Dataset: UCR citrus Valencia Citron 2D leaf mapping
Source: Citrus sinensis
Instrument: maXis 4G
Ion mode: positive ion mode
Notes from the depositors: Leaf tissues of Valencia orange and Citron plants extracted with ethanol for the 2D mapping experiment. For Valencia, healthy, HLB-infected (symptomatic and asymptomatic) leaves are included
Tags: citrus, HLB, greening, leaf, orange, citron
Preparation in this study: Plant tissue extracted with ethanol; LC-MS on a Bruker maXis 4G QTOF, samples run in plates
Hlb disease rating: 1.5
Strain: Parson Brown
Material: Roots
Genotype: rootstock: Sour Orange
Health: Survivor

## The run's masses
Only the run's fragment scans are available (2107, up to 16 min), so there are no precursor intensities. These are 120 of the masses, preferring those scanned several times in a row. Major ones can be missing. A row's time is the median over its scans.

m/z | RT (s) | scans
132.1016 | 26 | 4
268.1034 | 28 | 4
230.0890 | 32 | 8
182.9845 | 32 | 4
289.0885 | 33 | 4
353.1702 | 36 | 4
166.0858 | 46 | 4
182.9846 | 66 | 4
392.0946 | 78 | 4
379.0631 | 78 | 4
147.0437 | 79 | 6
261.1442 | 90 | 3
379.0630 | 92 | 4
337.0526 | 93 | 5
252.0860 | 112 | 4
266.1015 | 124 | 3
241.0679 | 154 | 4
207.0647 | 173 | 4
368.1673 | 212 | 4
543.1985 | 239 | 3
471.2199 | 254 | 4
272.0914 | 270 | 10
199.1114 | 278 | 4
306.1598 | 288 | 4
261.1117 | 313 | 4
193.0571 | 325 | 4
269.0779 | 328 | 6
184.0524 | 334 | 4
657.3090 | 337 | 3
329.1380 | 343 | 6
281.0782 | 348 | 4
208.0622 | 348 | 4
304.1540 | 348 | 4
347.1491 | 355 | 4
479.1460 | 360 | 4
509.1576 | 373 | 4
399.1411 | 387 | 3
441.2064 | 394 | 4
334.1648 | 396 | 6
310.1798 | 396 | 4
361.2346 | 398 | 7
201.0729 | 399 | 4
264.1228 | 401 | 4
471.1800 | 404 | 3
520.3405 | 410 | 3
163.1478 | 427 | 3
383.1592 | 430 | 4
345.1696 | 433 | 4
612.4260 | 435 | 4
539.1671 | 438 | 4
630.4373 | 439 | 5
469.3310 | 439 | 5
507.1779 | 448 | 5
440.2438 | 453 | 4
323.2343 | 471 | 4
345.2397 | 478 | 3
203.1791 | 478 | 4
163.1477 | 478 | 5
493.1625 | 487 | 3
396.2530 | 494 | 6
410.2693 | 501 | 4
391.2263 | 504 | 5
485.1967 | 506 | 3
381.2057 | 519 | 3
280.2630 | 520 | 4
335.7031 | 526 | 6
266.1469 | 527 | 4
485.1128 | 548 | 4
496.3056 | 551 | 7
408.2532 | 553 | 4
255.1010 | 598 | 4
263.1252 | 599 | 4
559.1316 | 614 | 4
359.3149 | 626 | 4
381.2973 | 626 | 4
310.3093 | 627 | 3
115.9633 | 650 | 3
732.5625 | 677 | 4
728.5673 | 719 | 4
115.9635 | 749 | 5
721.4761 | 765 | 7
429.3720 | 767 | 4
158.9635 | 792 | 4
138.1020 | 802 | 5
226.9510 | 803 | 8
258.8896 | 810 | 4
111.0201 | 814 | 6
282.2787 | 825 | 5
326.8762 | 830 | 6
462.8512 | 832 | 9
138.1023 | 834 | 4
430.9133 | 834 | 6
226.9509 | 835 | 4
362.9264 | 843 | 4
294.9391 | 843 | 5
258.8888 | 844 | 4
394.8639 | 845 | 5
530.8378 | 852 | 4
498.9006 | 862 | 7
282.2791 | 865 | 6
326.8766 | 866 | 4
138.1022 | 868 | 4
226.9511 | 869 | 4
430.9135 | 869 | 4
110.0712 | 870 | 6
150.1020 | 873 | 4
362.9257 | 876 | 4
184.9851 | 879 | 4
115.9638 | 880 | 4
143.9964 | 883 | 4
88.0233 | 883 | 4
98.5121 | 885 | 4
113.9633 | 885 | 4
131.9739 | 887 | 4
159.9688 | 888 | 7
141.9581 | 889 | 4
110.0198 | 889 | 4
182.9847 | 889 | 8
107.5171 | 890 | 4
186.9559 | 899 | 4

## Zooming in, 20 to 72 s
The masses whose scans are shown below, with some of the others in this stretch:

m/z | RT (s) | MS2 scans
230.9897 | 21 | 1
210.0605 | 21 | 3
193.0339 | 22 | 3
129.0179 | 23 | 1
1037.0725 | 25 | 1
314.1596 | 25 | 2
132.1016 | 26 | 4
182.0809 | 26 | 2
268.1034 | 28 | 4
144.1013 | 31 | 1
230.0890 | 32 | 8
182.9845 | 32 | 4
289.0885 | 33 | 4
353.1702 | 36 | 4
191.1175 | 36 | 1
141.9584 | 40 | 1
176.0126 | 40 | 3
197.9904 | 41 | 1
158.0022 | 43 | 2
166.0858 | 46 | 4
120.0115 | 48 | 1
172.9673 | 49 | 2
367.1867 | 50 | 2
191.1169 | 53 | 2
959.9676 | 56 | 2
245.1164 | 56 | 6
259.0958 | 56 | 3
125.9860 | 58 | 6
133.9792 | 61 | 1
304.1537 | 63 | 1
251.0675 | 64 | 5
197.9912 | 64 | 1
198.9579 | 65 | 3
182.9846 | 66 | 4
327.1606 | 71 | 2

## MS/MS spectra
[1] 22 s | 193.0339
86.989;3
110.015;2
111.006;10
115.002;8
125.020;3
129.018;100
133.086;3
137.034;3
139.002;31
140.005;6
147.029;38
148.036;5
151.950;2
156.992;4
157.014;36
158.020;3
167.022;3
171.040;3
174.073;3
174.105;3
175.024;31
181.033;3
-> [M+H]+ of C6H8O7. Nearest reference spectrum Citric acid, O=C(O)CC(O)(CC(=O)O)C(=O)O; the fit is partial, so an isomer is as likely.
Peaks: m/z 175.024 C6H7O6+ (H2O lost); m/z 157.014 C6H5O5+ (2 H2O lost); m/z 147.029 C5H7O5+ (CH2O2 lost); m/z 129.018 C5H5O4+ (CH2O2 + H2O lost); m/z 111.006 C5H3O3+

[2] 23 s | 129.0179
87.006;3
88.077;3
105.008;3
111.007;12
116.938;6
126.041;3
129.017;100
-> Ion formula probably C5H5O4+. May be an in-source fragment. Estimated probability 0.73.
Peaks: m/z 129.017 precursor; m/z 111.007 C5H3O3+ (H2O lost); m/z 87.006 C3H3O3+ (C2H2O lost)

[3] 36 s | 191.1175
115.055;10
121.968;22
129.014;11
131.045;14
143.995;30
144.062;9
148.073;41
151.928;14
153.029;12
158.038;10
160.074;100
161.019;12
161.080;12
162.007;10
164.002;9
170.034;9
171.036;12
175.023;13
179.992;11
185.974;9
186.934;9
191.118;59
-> C11H15N2O+; most likely C11H14N2O as [M+H]+. No structure assigned. Much of the strong signal is not assigned to this ion.

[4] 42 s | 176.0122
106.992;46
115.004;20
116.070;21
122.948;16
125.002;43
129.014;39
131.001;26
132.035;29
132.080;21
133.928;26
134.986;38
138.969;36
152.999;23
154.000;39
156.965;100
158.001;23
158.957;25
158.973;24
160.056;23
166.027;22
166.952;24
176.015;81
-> Precursor loses H2O to 158.001. No confident formula. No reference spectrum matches.

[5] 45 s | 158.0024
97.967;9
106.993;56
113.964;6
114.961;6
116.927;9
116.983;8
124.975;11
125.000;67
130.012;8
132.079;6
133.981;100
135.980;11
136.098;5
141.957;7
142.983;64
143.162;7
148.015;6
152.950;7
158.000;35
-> Reads as inorganic or metal-containing ion. Estimated probability 0.80.

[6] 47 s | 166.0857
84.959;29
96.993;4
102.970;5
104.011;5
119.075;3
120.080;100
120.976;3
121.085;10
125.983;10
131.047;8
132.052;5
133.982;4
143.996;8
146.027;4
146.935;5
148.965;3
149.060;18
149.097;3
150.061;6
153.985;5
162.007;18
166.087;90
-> C9H12NO2+; most likely C9H11NO2 as [M+H]+. No structure assigned. Estimated probability 0.97.
Peaks: m/z 166.087 precursor; m/z 149.060 C9H9O2+ (NH3 lost); m/z 120.080 C8H10N+ (CH2O2 lost)
Chance of each structure: Cinnamic acid, O=C(O)C=Cc1ccccc1 as [M+NH4]+, p=11%; Phenylalanine, NC(Cc1ccccc1)C(=O)O as [M+H]+, p=5%; none of these, p=84%

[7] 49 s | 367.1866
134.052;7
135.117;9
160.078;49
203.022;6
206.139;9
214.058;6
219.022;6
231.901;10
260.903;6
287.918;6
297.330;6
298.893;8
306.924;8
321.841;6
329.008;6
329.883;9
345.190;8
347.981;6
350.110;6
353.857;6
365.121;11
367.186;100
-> The ion is C18H27N2O6+. This scan alone may not settle the call.

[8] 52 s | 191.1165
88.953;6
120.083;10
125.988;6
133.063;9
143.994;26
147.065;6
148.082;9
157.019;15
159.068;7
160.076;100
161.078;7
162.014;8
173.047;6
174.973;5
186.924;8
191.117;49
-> C11H15N2O+; most likely C11H14N2O as [M+H]+. No structure assigned. Estimated probability 0.89. Likely class: Indoles and derivatives. This scan alone may not settle the call.
Peaks: m/z 191.117 precursor; m/z 160.076 C10H10NO+ (CH5N lost)
Chance of each structure for C11H14N2O [M+H]+: N-Methylserotonin, CNCCc1c[nH]c2ccc(O)cc12, p=20%; Norpsilocin, CNCCc1c[nH]c2cccc(O)c12, p=6%; alline, CN1CCC2(O)c3ccccc3NC12, p=4%; none of these, p=70%

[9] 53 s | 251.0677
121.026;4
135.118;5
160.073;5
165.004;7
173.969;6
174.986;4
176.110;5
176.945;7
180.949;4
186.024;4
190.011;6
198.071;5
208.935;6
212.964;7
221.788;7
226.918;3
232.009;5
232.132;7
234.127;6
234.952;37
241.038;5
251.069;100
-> The ion is C14H12NaO3+. This ion alone may not settle the call.

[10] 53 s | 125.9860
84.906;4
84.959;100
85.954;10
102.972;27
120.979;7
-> Reads as calcium adduct ion (CaC3H4NO2+). Estimated probability 0.89.

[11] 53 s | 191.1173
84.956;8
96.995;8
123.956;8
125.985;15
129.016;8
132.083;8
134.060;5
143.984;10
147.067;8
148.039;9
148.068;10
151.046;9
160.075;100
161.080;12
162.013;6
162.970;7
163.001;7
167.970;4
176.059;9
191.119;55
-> C11H15N2O+; most likely C11H14N2O as [M+H]+. No structure assigned. Estimated probability 0.86.
Peaks: m/z 191.119 precursor; m/z 160.075 C10H10NO+ (CH5N lost); m/z 134.060 C8H8NO+ (C3H7N lost)
Chance of each structure for C11H14N2O [M+H]+: alline, CN1CCC2(O)c3ccccc3NC12, p=9%; Norpsilocin, CNCCc1c[nH]c2cccc(O)c12, p=5%; N-Methylserotonin, CNCCc1c[nH]c2ccc(O)cc12, p=4%; none of these, p=82%

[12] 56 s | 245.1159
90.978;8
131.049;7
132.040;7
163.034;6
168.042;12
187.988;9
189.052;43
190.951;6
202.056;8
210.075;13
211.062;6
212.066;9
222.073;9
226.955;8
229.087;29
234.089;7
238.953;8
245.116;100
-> Ion formula probably C15H17O3+.

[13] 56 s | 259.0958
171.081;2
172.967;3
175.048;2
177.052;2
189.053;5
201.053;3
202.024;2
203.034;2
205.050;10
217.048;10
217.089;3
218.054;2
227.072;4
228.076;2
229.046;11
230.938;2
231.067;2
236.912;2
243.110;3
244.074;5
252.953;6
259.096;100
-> C15H15O4+; most likely C15H14O4 as [M+H]+. No structure assigned.

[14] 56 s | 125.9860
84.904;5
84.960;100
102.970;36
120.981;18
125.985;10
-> Reads as calcium adduct ion (CaC3H4NO2+). Estimated probability 0.65.

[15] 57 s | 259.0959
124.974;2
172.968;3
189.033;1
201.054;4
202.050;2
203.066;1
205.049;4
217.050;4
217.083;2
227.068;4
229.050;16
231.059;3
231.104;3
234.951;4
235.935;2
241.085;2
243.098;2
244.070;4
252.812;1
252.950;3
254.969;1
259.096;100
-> The ion is C15H15O4+.

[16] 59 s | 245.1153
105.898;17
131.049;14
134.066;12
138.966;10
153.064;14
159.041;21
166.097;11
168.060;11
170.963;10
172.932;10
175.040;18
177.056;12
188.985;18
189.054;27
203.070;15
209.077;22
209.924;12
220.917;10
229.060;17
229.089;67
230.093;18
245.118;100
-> The ion is C15H17O3+. This scan alone may not settle the call. Much of the strong signal is not assigned to this ion.

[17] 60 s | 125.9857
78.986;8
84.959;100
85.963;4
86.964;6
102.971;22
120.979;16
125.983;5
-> Reads as calcium adduct ion (CaC3H4NO2+). Estimated probability 0.65.

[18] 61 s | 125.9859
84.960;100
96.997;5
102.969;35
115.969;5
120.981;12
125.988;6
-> Reads as calcium adduct ion (CaC3H4NO2+). Estimated probability 0.65.

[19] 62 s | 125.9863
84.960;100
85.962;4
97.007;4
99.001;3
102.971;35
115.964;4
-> Reads as calcium adduct ion (CaC3H4NO2+). Estimated probability 0.65.

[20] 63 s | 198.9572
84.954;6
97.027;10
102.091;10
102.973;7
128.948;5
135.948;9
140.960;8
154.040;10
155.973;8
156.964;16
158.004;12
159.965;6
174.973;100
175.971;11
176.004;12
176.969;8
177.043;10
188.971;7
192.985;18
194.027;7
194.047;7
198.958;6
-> Reads as inorganic or metal-containing ion. This scan alone may not settle the call. Estimated probability 0.78.

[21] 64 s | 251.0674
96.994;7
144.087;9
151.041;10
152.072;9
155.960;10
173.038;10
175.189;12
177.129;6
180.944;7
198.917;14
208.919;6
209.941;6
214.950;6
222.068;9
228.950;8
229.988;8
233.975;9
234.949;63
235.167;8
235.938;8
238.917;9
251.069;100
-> Ion formula probably C14H12NaO3+. This ion alone may not settle the call.

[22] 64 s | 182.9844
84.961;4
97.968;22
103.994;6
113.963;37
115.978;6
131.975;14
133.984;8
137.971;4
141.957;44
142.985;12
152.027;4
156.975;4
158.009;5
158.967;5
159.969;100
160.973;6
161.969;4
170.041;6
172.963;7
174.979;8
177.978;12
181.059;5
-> Reads as inorganic or metal-containing ion. Estimated probability 0.80.

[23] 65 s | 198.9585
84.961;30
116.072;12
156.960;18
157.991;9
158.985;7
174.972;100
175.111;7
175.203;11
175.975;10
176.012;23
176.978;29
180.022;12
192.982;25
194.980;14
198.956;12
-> Reads as inorganic or metal-containing ion. This scan alone may not settle the call. Estimated probability 0.77.

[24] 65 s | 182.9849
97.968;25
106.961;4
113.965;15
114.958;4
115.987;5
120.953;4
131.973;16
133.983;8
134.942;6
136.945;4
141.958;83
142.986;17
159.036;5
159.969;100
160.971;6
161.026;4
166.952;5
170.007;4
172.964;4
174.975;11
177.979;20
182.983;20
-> Reads as inorganic or metal-containing ion. Estimated probability 0.80.

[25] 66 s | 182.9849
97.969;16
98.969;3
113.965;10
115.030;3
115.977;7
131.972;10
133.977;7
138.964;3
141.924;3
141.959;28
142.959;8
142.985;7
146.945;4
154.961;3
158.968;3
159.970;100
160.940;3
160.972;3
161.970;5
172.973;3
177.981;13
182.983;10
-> Reads as inorganic or metal-containing ion. Estimated probability 0.80.

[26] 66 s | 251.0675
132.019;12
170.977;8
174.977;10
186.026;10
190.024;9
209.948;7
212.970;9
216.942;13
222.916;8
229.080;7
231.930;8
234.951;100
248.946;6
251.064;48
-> Ion formula probably C14H12NaO3+. This ion alone may not settle the call. Much of the strong signal is not assigned to this ion.

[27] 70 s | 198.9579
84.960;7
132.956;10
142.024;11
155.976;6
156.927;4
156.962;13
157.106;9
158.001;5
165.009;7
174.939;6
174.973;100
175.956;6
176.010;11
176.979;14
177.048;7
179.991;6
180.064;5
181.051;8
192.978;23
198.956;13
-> Reads as inorganic or metal-containing ion. Estimated probability 0.80.

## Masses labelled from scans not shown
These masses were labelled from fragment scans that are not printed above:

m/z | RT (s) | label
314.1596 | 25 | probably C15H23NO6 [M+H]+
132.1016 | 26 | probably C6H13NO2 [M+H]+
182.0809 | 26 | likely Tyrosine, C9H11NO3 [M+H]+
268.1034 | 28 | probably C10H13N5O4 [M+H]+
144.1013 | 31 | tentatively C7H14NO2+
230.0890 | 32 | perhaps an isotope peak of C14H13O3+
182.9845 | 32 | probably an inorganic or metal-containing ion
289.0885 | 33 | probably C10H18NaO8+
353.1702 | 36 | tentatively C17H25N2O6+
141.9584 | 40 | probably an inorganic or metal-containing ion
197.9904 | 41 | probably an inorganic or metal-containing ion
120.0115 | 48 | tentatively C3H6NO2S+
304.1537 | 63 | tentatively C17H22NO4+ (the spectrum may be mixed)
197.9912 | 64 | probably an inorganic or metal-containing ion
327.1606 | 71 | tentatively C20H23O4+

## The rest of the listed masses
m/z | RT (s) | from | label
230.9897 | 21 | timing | probably [M+K]+ of the molecule that gives 193.0339 (tentatively Citric acid or an isomer)
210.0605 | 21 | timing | probably [M+NH4]+ of the molecule that gives 193.0339 (tentatively Citric acid or an isomer)
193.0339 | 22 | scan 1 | tentatively Citric acid or an isomer, C6H8O7 [M+H]+
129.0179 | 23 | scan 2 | tentatively C5H5O4+
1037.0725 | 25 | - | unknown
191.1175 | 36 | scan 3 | probably C11H14N2O [M+H]+ (the spectrum may be mixed)
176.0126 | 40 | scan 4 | unknown
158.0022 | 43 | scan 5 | probably an inorganic or metal-containing ion
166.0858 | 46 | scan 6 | probably C9H11NO2 [M+H]+
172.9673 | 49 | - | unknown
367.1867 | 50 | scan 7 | probably C18H27N2O6+
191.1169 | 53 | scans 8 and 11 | probably C11H14N2O [M+H]+
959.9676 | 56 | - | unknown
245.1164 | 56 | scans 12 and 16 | tentatively C15H17O3+
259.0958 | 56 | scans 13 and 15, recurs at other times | probably C15H14O4 [M+H]+ (perhaps background, or a peak's tail)
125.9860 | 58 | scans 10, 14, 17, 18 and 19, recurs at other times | probably a calcium adduct ion (perhaps background, or a peak's tail)
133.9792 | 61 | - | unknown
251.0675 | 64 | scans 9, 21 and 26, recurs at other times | probably C14H12NaO3+ (perhaps background, or a peak's tail)
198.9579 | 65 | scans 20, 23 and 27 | probably an inorganic or metal-containing ion
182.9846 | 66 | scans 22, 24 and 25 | probably an inorganic or metal-containing ion

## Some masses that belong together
- At 22 s, 3 masses probably come from one molecule, tentatively Citric acid or an isomer (C6H8O7): 193.0339 [M+H]+, 210.0605 [M+NH4]+ and 230.9897 [M+K]+.